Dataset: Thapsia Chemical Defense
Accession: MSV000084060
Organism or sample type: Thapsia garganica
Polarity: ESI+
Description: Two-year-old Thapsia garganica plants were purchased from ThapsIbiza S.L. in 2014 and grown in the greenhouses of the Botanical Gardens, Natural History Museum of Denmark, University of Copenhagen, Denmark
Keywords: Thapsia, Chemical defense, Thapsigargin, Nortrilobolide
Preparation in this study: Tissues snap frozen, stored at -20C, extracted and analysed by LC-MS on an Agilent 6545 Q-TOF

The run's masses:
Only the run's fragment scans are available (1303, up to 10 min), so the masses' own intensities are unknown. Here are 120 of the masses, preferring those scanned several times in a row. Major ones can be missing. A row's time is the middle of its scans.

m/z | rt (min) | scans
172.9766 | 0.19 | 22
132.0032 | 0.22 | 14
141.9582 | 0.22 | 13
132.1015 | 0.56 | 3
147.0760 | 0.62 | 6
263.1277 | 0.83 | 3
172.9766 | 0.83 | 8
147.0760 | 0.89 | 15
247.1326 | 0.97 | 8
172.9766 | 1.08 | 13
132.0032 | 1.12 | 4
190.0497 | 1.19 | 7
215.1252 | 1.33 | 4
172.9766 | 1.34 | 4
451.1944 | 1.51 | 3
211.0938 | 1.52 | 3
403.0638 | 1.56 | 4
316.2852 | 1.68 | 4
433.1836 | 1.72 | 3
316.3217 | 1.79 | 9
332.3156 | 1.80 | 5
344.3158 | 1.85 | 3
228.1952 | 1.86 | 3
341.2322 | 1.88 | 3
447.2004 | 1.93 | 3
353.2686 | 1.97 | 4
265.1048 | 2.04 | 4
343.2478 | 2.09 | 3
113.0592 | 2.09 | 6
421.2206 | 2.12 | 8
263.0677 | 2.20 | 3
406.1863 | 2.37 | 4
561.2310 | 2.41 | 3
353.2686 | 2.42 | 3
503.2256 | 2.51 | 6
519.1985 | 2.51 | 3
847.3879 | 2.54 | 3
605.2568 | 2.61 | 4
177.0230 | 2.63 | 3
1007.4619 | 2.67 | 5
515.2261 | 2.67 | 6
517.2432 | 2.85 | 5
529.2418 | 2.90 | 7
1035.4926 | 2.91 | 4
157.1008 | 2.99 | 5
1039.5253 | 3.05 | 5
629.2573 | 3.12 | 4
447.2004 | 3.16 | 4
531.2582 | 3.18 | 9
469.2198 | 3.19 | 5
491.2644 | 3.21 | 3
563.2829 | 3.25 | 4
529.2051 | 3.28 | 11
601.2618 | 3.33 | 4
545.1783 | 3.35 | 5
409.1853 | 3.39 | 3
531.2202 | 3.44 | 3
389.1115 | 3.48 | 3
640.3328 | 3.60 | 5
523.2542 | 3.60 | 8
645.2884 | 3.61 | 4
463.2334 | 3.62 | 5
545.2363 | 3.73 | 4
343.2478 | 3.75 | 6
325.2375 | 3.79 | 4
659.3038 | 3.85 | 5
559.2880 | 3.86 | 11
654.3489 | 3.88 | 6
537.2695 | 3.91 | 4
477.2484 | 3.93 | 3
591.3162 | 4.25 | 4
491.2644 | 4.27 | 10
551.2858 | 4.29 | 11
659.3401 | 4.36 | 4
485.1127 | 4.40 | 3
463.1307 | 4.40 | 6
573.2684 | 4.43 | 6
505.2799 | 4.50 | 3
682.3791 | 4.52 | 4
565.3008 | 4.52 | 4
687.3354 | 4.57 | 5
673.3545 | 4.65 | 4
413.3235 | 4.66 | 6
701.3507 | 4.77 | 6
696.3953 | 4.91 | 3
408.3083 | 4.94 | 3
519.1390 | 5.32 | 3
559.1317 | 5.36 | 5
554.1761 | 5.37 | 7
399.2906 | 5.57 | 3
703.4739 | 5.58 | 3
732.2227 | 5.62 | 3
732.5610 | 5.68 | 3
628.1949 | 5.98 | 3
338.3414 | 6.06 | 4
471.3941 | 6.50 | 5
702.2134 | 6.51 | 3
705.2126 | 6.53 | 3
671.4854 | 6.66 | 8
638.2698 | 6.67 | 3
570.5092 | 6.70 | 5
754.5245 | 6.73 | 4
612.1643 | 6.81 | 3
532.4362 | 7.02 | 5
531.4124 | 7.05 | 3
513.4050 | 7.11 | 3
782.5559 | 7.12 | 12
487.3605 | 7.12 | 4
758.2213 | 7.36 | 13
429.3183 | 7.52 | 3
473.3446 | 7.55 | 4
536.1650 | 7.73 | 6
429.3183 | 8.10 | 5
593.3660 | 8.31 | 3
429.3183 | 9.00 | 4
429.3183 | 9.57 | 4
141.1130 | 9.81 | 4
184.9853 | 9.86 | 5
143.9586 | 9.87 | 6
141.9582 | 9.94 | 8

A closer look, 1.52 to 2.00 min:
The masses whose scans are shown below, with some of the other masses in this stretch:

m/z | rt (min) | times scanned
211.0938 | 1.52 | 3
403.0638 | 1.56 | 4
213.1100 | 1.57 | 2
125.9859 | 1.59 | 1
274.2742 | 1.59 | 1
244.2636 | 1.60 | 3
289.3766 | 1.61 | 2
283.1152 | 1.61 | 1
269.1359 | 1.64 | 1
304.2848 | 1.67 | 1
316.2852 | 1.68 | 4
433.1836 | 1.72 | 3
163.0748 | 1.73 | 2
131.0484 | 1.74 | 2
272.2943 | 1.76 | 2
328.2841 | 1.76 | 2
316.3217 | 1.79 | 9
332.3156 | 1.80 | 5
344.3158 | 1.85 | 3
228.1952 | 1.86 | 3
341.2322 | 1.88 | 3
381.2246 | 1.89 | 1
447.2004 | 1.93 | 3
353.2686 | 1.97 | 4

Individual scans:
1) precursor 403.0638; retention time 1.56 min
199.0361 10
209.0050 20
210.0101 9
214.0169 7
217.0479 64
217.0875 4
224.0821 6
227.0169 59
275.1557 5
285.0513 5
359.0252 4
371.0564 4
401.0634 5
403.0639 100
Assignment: Ion C17H16NaO10+, likely [M+Na]+ of C17H16O10; structure open. Estimated probability 0.94.
Assigned peaks: 403.0639: C17H16NaO10+ (precursor) | 209.0050: C7H6NaO6+ | 199.0361: C10H8NaO3+

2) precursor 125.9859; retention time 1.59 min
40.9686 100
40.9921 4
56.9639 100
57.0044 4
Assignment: Likely inorganic or metal-containing ion. This scan alone may not settle the call. Estimated probability 0.60.

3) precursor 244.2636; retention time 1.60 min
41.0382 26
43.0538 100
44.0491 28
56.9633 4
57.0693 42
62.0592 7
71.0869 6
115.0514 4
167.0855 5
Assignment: Ion C15H34NO+, likely [M+H]+ of C15H33NO; structure open. Estimated probability 0.97.
Assigned peaks: 62.0592: C2H8NO+ | 57.0693: C4H9+ | 44.0491: C2H6N+ | 43.0538: C3H7+ | 41.0382: C3H5+
Possible structures for C15H33NO [M+H]+ (probability): 2-(tridecan-2-ylamino)ethanol, CCCCCCCCCCCC(C)NCCO 0.45 | 2-tridecoxyethanamine, CCCCCCCCCCCCCOCCN 0.05 | other 0.50

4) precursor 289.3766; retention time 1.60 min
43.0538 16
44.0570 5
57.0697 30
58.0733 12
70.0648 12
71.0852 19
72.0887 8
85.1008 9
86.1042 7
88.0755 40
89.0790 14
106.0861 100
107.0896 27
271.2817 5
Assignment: Fragments with one fitting formula: 88.0755 C4H10NO+, 85.1008 C6H13+, 71.0852 C5H11+, 70.0648 C4H8N+, 57.0697 C4H9+, 43.0538 C3H7+. No confident formula. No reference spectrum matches.

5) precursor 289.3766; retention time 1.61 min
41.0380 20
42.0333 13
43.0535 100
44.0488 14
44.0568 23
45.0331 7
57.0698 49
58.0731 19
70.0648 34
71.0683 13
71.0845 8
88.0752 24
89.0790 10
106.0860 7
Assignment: Fragments with one fitting formula: 88.0752 C4H10NO+, 71.0845 C5H11+, 70.0648 C4H8N+, 57.0698 C4H9+, 45.0331 C2H5O+, 44.0488 C2H6N+, 43.0535 C3H7+, 42.0333 C2H4N+, 41.0380 C3H5+. Possible markers: 70.0648 (proline immonium). No confident formula. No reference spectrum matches.

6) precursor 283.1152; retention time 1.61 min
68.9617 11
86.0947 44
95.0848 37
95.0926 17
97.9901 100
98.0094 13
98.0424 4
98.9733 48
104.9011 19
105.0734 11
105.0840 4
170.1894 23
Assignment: Fragments with one fitting formula: 95.0848 C7H11+. No confident formula. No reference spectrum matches.

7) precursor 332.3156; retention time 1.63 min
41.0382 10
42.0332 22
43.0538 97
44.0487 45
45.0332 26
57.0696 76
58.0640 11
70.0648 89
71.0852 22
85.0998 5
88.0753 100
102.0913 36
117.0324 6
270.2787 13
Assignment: Composition C19H42NO3+; not identified further. Estimated probability 1.00. Likely class: Organonitrogen compounds.
Assigned peaks: 270.2787: C17H36NO+ | 102.0913: C5H12NO+ | 88.0753: C4H10NO+ | 85.0998: C6H13+ | 71.0852: C5H11+ | 70.0648: C4H8N+ | 58.0640: C3H8N+ | 57.0696: C4H9+ | 45.0332: C2H5O+ | 44.0487: C2H6N+ | 43.0538: C3H7+ | 42.0332: C2H4N+ | 41.0382: C3H5+

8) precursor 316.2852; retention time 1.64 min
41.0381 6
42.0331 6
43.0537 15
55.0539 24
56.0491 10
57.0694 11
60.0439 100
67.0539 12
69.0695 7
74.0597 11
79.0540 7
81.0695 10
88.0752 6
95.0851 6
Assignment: Ion C18H38NO3+, likely [M+H]+ of C18H37NO3; structure open. Estimated probability 0.76.
Assigned peaks: 95.0851: C7H11+ | 88.0752: C4H10NO+ | 81.0695: C6H9+ | 79.0540: C6H7+ | 74.0597: C3H8NO+ | 69.0695: C5H9+ | 67.0539: C5H7+ | 60.0439: C2H6NO+ | 57.0694: C4H9+ | 56.0491: C3H6N+ | 55.0539: C4H7+ | 43.0537: C3H7+ | 42.0331: C2H4N+ | 41.0381: C3H5+

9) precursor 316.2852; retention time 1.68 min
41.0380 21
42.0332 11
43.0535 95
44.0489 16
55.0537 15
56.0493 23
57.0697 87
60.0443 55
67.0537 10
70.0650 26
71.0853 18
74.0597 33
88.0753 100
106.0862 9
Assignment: Ion C18H38NO3+, likely [M+H]+ of C18H37NO3; structure open. Estimated probability 0.76.
Assigned peaks: 106.0862: C4H12NO2+ | 88.0753: C4H10NO+ | 74.0597: C3H8NO+ | 71.0853: C5H11+ | 70.0650: C4H8N+ | 67.0537: C5H7+ | 60.0443: C2H6NO+ | 57.0697: C4H9+ | 56.0493: C3H6N+ | 55.0537: C4H7+ | 44.0489: C2H6N+ | 43.0535: C3H7+ | 42.0332: C2H4N+ | 41.0380: C3H5+

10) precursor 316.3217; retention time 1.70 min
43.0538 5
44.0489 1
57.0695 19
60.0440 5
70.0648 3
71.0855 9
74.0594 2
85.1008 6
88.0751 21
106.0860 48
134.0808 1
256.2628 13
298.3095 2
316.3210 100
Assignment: Ion C19H42NO2+, likely [M+H]+ of C19H41NO2; structure open. Estimated probability 0.86.
Assigned peaks: 316.3210: C19H42NO2+ (precursor) | 256.2628: C16H34NO+ | 106.0860: C4H12NO2+ | 88.0751: C4H10NO+ | 85.1008: C6H13+ | 74.0594: C3H8NO+ | 71.0855: C5H11+ | 70.0648: C4H8N+ | 60.0440: C2H6NO+ | 57.0695: C4H9+ | 43.0538: C3H7+

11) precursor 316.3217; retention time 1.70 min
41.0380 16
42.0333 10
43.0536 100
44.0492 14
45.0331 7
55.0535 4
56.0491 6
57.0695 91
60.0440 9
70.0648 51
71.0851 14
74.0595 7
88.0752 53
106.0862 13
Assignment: Ion C19H42NO2+, likely [M+H]+ of C19H41NO2; structure open. Estimated probability 0.94.
Assigned peaks: 106.0862: C4H12NO2+ | 88.0752: C4H10NO+ | 74.0595: C3H8NO+ | 71.0851: C5H11+ | 70.0648: C4H8N+ | 60.0440: C2H6NO+ | 57.0695: C4H9+ | 56.0491: C3H6N+ | 45.0331: C2H5O+ | 44.0492: C2H6N+ | 43.0536: C3H7+ | 42.0333: C2H4N+ | 41.0380: C3H5+
Possible structures for C19H41NO2 [M+H]+ (probability): 2-[2-hydroxyethyl(pentadecyl)amino]ethanol, CCCCCCCCCCCCCCCN(CCO)CCO 0.44 | 2-[2-hydroxyethyl(13-methyltetradecyl)amino]ethanol, CC(C)CCCCCCCCCCCCN(CCO)CCO 0.04 | other 0.52

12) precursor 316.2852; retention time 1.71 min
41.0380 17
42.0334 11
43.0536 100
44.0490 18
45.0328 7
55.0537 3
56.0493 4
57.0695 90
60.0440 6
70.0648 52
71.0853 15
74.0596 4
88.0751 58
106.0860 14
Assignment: Ion C18H38NO3+, likely [M+H]+ of C18H37NO3; structure open. Estimated probability 0.77.
Assigned peaks: 106.0860: C4H12NO2+ | 88.0751: C4H10NO+ | 74.0596: C3H8NO+ | 71.0853: C5H11+ | 70.0648: C4H8N+ | 60.0440: C2H6NO+ | 57.0695: C4H9+ | 45.0328: C2H5O+ | 44.0490: C2H6N+ | 43.0536: C3H7+ | 42.0334: C2H4N+ | 41.0380: C3H5+

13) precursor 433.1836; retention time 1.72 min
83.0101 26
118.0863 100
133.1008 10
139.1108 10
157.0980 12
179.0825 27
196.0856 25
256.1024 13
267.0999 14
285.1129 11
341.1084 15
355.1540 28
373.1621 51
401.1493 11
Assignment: Best ion formula, uncertain: C21H30NaO8+. This scan alone may not settle the call. Estimated probability 0.72.
Assigned peaks: 373.1621: C19H26NaO6+ | 355.1540: C21H23O5+ | 267.0999: C15H16NaO3+ | 196.0856: C12H13NaO+• | 139.1108: C9H15O+ | 133.1008: C10H13+ | 83.0101: C2H4NaO2+
Possible structures for C21H30O8 [M+Na]+ (probability): C=C1C(=O)OC2C(O)C(C)C3C(OC(=O)C(C)C)CC(O)C3(C)C(OC(C)=O)C12 0.14 | other 0.86

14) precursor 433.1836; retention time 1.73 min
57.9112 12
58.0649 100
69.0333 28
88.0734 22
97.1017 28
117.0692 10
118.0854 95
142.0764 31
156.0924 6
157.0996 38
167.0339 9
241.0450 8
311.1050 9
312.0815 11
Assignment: Best ion formula, uncertain: C21H30NaO8+. This scan alone may not settle the call. Much of the strong signal is not assigned to this ion.

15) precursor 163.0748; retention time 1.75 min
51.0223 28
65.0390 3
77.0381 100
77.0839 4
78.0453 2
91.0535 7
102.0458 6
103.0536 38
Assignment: [M+H]+ of C10H10O2; a weak lead is Methylcinnamate, COC(=O)C=Cc1ccccc1 or something close to it. Estimated probability 0.54.
Assigned peaks: 103.0536: C8H7+ | 91.0535: C7H7+ | 77.0381: C6H5+ | 51.0223: C4H3+
Possible structures for C10H10O2 [M+H]+ (probability): Methylcinnamate, COC(=O)C=Cc1ccccc1 0.32 | other 0.68

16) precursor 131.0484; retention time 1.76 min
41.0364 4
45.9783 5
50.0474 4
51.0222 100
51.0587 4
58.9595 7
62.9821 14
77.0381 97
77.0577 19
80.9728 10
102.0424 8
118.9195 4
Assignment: Ion C9H7O+, likely [M+H]+ of C9H6O; structure open. This scan alone may not settle the call. Estimated probability 0.83.
Assigned peaks: 77.0381: C6H5+ | 51.0222: C4H3+

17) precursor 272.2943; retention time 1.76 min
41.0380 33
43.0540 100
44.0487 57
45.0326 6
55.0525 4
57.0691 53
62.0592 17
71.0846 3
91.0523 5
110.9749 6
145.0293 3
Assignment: Ion C17H38NO+, likely [M+H]+ of C17H37NO; structure open. Estimated probability 0.91.
Assigned peaks: 62.0592: C2H8NO+ | 57.0691: C4H9+ | 45.0326: C2H5O+ | 44.0487: C2H6N+ | 43.0540: C3H7+ | 41.0380: C3H5+
Possible structures for C17H37NO [M+H]+ (probability): CCCCCCCCCCCCCC(C)NCCO (in silico) 0.10 | other 0.90

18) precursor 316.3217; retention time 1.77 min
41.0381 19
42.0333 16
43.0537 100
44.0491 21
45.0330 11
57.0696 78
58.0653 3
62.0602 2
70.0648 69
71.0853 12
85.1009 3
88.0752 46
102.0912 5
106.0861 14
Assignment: Ion C19H42NO2+, likely [M+H]+ of C19H41NO2; structure open. Estimated probability 0.94. Likely class: Organonitrogen compounds.
Assigned peaks: 106.0861: C4H12NO2+ | 102.0912: C5H12NO+ | 88.0752: C4H10NO+ | 71.0853: C5H11+ | 70.0648: C4H8N+ | 57.0696: C4H9+ | 45.0330: C2H5O+ | 44.0491: C2H6N+ | 43.0537: C3H7+ | 42.0333: C2H4N+ | 41.0381: C3H5+
Possible structures for C19H41NO2 [M+H]+ (probability): 2-[2-hydroxyethyl(pentadecyl)amino]ethanol, CCCCCCCCCCCCCCCN(CCO)CCO 0.44 | 2-[2-hydroxyethyl(13-methyltetradecyl)amino]ethanol, CC(C)CCCCCCCCCCCCN(CCO)CCO 0.04 | other 0.52

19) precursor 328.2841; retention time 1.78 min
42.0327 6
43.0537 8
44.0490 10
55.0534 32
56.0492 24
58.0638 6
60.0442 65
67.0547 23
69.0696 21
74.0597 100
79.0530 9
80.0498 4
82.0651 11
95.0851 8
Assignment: Ion C19H38NO3+, likely [M+H]+ of C19H37NO3; structure open. Estimated probability 0.95.
Assigned peaks: 95.0851: C7H11+ | 82.0651: C5H8N+ | 80.0498: C5H6N+ | 79.0530: C6H7+ | 74.0597: C3H8NO+ | 69.0696: C5H9+ | 67.0547: C5H7+ | 60.0442: C2H6NO+ | 58.0638: C3H8N+ | 56.0492: C3H6N+ | 55.0534: C4H7+ | 44.0490: C2H6N+ | 43.0537: C3H7+ | 42.0327: C2H4N+

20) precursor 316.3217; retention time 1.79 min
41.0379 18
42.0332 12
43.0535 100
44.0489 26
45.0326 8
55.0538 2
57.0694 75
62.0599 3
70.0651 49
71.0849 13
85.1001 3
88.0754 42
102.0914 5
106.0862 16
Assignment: Ion C19H42NO2+, likely [M+H]+ of C19H41NO2; structure open. Estimated probability 0.94.
Assigned peaks: 106.0862: C4H12NO2+ | 102.0914: C5H12NO+ | 88.0754: C4H10NO+ | 71.0849: C5H11+ | 70.0651: C4H8N+ | 57.0694: C4H9+ | 45.0326: C2H5O+ | 44.0489: C2H6N+ | 43.0535: C3H7+ | 42.0332: C2H4N+ | 41.0379: C3H5+
Possible structures for C19H41NO2 [M+H]+ (probability): 2-[2-hydroxyethyl(pentadecyl)amino]ethanol, CCCCCCCCCCCCCCCN(CCO)CCO 0.44 | 2-[2-hydroxyethyl(13-methyltetradecyl)amino]ethanol, CC(C)CCCCCCCCCCCCN(CCO)CCO 0.04 | other 0.52

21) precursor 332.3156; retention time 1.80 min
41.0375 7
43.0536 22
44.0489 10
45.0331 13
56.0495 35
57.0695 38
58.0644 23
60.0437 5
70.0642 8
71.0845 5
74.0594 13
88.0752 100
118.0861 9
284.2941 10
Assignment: Ion C19H42NO3+, likely [M+H]+ of C19H41NO3; structure open. Estimated probability 0.86.
Assigned peaks: 284.2941: C18H38NO+ | 118.0861: C5H12NO2+ | 88.0752: C4H10NO+ | 74.0594: C3H8NO+ | 71.0845: C5H11+ | 70.0642: C4H8N+ | 60.0437: C2H6NO+ | 58.0644: C3H8N+ | 57.0695: C4H9+ | 56.0495: C3H6N+ | 45.0331: C2H5O+ | 44.0489: C2H6N+ | 43.0536: C3H7+ | 41.0375: C3H5+
Possible structures for C19H41NO3 [M+H]+ (probability): CCCCCCCCCCCCCCC[N+]([O-])(CCO)CCO (in silico) 0.16 | other 0.84

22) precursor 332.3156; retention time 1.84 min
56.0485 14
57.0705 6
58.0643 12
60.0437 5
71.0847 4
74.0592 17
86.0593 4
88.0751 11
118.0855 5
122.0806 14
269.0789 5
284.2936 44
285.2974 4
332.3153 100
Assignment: Composition C19H42NO3+; not identified further. Estimated probability 0.94.
Assigned peaks: 332.3153: C19H42NO3+ (precursor) | 284.2936: C18H38NO+ | 122.0806: C4H12NO3+ | 118.0855: C5H12NO2+ | 88.0751: C4H10NO+ | 86.0593: C4H8NO+ | 74.0592: C3H8NO+ | 71.0847: C5H11+ | 60.0437: C2H6NO+ | 58.0643: C3H8N+ | 57.0705: C4H9+ | 56.0485: C3H6N+

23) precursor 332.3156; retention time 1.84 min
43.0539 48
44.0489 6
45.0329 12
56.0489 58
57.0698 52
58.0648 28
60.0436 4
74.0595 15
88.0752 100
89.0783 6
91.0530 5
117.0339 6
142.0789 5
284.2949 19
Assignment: Ion C19H42NO3+, likely [M+H]+ of C19H41NO3; structure open. Estimated probability 0.84.
Assigned peaks: 284.2949: C18H38NO+ | 91.0530: C7H7+ | 88.0752: C4H10NO+ | 74.0595: C3H8NO+ | 60.0436: C2H6NO+ | 58.0648: C3H8N+ | 57.0698: C4H9+ | 56.0489: C3H6N+ | 45.0329: C2H5O+ | 44.0489: C2H6N+ | 43.0539: C3H7+
Possible structures for C19H41NO3 [M+H]+ (probability): CCCCCCCCCCCCCCC[N+]([O-])(CCO)CCO (in silico) 0.16 | other 0.84

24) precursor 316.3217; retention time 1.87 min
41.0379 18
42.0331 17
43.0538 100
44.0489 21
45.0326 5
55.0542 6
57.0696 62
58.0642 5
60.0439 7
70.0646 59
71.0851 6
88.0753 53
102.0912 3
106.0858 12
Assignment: Ion C19H42NO2+, likely [M+H]+ of C19H41NO2; structure open. Estimated probability 0.94.
Assigned peaks: 106.0858: C4H12NO2+ | 88.0753: C4H10NO+ | 71.0851: C5H11+ | 70.0646: C4H8N+ | 60.0439: C2H6NO+ | 58.0642: C3H8N+ | 57.0696: C4H9+ | 55.0542: C4H7+ | 45.0326: C2H5O+ | 44.0489: C2H6N+ | 43.0538: C3H7+ | 42.0331: C2H4N+ | 41.0379: C3H5+
Possible structures for C19H41NO2 [M+H]+ (probability): 2-[2-hydroxyethyl(pentadecyl)amino]ethanol, CCCCCCCCCCCCCCCN(CCO)CCO 0.44 | 2-[2-hydroxyethyl(13-methyltetradecyl)amino]ethanol, CC(C)CCCCCCCCCCCCN(CCO)CCO 0.04 | other 0.52

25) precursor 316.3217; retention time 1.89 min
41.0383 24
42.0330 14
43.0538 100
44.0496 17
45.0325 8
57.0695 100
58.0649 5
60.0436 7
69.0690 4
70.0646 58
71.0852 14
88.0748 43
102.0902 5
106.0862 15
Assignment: Ion C19H42NO2+, likely [M+H]+ of C19H41NO2; structure open. Estimated probability 0.94. Likely class: Organonitrogen compounds.
Assigned peaks: 106.0862: C4H12NO2+ | 102.0902: C5H12NO+ | 88.0748: C4H10NO+ | 71.0852: C5H11+ | 70.0646: C4H8N+ | 69.0690: C5H9+ | 60.0436: C2H6NO+ | 58.0649: C3H8N+ | 57.0695: C4H9+ | 45.0325: C2H5O+ | 44.0496: C2H6N+ | 43.0538: C3H7+ | 42.0330: C2H4N+ | 41.0383: C3H5+
Possible structures for C19H41NO2 [M+H]+ (probability): 2-[2-hydroxyethyl(pentadecyl)amino]ethanol, CCCCCCCCCCCCCCCN(CCO)CCO 0.44 | 2-[2-hydroxyethyl(13-methyltetradecyl)amino]ethanol, CC(C)CCCCCCCCCCCCN(CCO)CCO 0.04 | other 0.52

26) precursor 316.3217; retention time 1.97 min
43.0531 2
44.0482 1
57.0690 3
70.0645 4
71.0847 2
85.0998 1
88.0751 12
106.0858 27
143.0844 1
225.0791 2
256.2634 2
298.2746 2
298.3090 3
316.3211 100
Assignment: Composition C19H42NO2+; not identified further. Estimated probability 1.00.
Assigned peaks: 316.3211: C19H42NO2+ (precursor) | 298.3090: C19H40NO+ | 256.2634: C16H34NO+ | 85.0998: C6H13+ | 71.0847: C5H11+ | 57.0690: C4H9+ | 43.0531: C3H7+

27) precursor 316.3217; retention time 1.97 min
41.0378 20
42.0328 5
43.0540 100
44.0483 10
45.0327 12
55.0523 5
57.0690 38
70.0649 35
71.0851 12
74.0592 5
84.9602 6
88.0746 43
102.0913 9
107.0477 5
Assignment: Ion C19H42NO2+, likely [M+H]+ of C19H41NO2; structure open. Estimated probability 0.93. Likely class: Organonitrogen compounds.
Assigned peaks: 102.0913: C5H12NO+ | 88.0746: C4H10NO+ | 74.0592: C3H8NO+ | 71.0851: C5H11+ | 70.0649: C4H8N+ | 57.0690: C4H9+ | 45.0327: C2H5O+ | 44.0483: C2H6N+ | 43.0540: C3H7+ | 42.0328: C2H4N+ | 41.0378: C3H5+
Possible structures for C19H41NO2 [M+H]+ (probability): 2-[2-hydroxyethyl(pentadecyl)amino]ethanol, CCCCCCCCCCCCCCCN(CCO)CCO 0.44 | 2-[2-hydroxyethyl(13-methyltetradecyl)amino]ethanol, CC(C)CCCCCCCCCCCCN(CCO)CCO 0.04 | other 0.52

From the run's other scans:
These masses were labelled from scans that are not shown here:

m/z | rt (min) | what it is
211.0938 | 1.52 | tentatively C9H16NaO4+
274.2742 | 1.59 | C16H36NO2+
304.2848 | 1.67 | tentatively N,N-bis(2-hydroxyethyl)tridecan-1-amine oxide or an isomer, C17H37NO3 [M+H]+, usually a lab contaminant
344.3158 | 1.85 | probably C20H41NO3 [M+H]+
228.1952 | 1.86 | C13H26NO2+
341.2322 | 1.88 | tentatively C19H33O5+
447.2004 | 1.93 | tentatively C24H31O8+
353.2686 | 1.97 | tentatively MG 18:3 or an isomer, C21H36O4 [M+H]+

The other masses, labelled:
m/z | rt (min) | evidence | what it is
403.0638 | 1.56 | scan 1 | probably C17H16O10 [M+Na]+
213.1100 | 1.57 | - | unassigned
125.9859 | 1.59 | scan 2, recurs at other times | probably an inorganic or metal-containing ion (perhaps background, or a peak's tail)
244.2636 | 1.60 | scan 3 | probably C15H33NO [M+H]+
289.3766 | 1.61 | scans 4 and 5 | unassigned
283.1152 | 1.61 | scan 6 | unassigned
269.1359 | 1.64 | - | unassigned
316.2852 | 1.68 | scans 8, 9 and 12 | probably C18H37NO3 [M+H]+
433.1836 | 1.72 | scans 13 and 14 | tentatively C21H30NaO8+
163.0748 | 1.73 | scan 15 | tentatively Methylcinnamate or an isomer, C10H10O2 [M+H]+
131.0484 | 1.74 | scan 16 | probably C9H6O [M+H]+
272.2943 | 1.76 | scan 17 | probably C17H37NO [M+H]+
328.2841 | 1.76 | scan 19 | probably C19H37NO3 [M+H]+
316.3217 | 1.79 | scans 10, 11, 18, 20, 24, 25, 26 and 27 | probably C19H41NO2 [M+H]+
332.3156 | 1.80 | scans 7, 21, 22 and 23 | probably C19H41NO3 [M+H]+
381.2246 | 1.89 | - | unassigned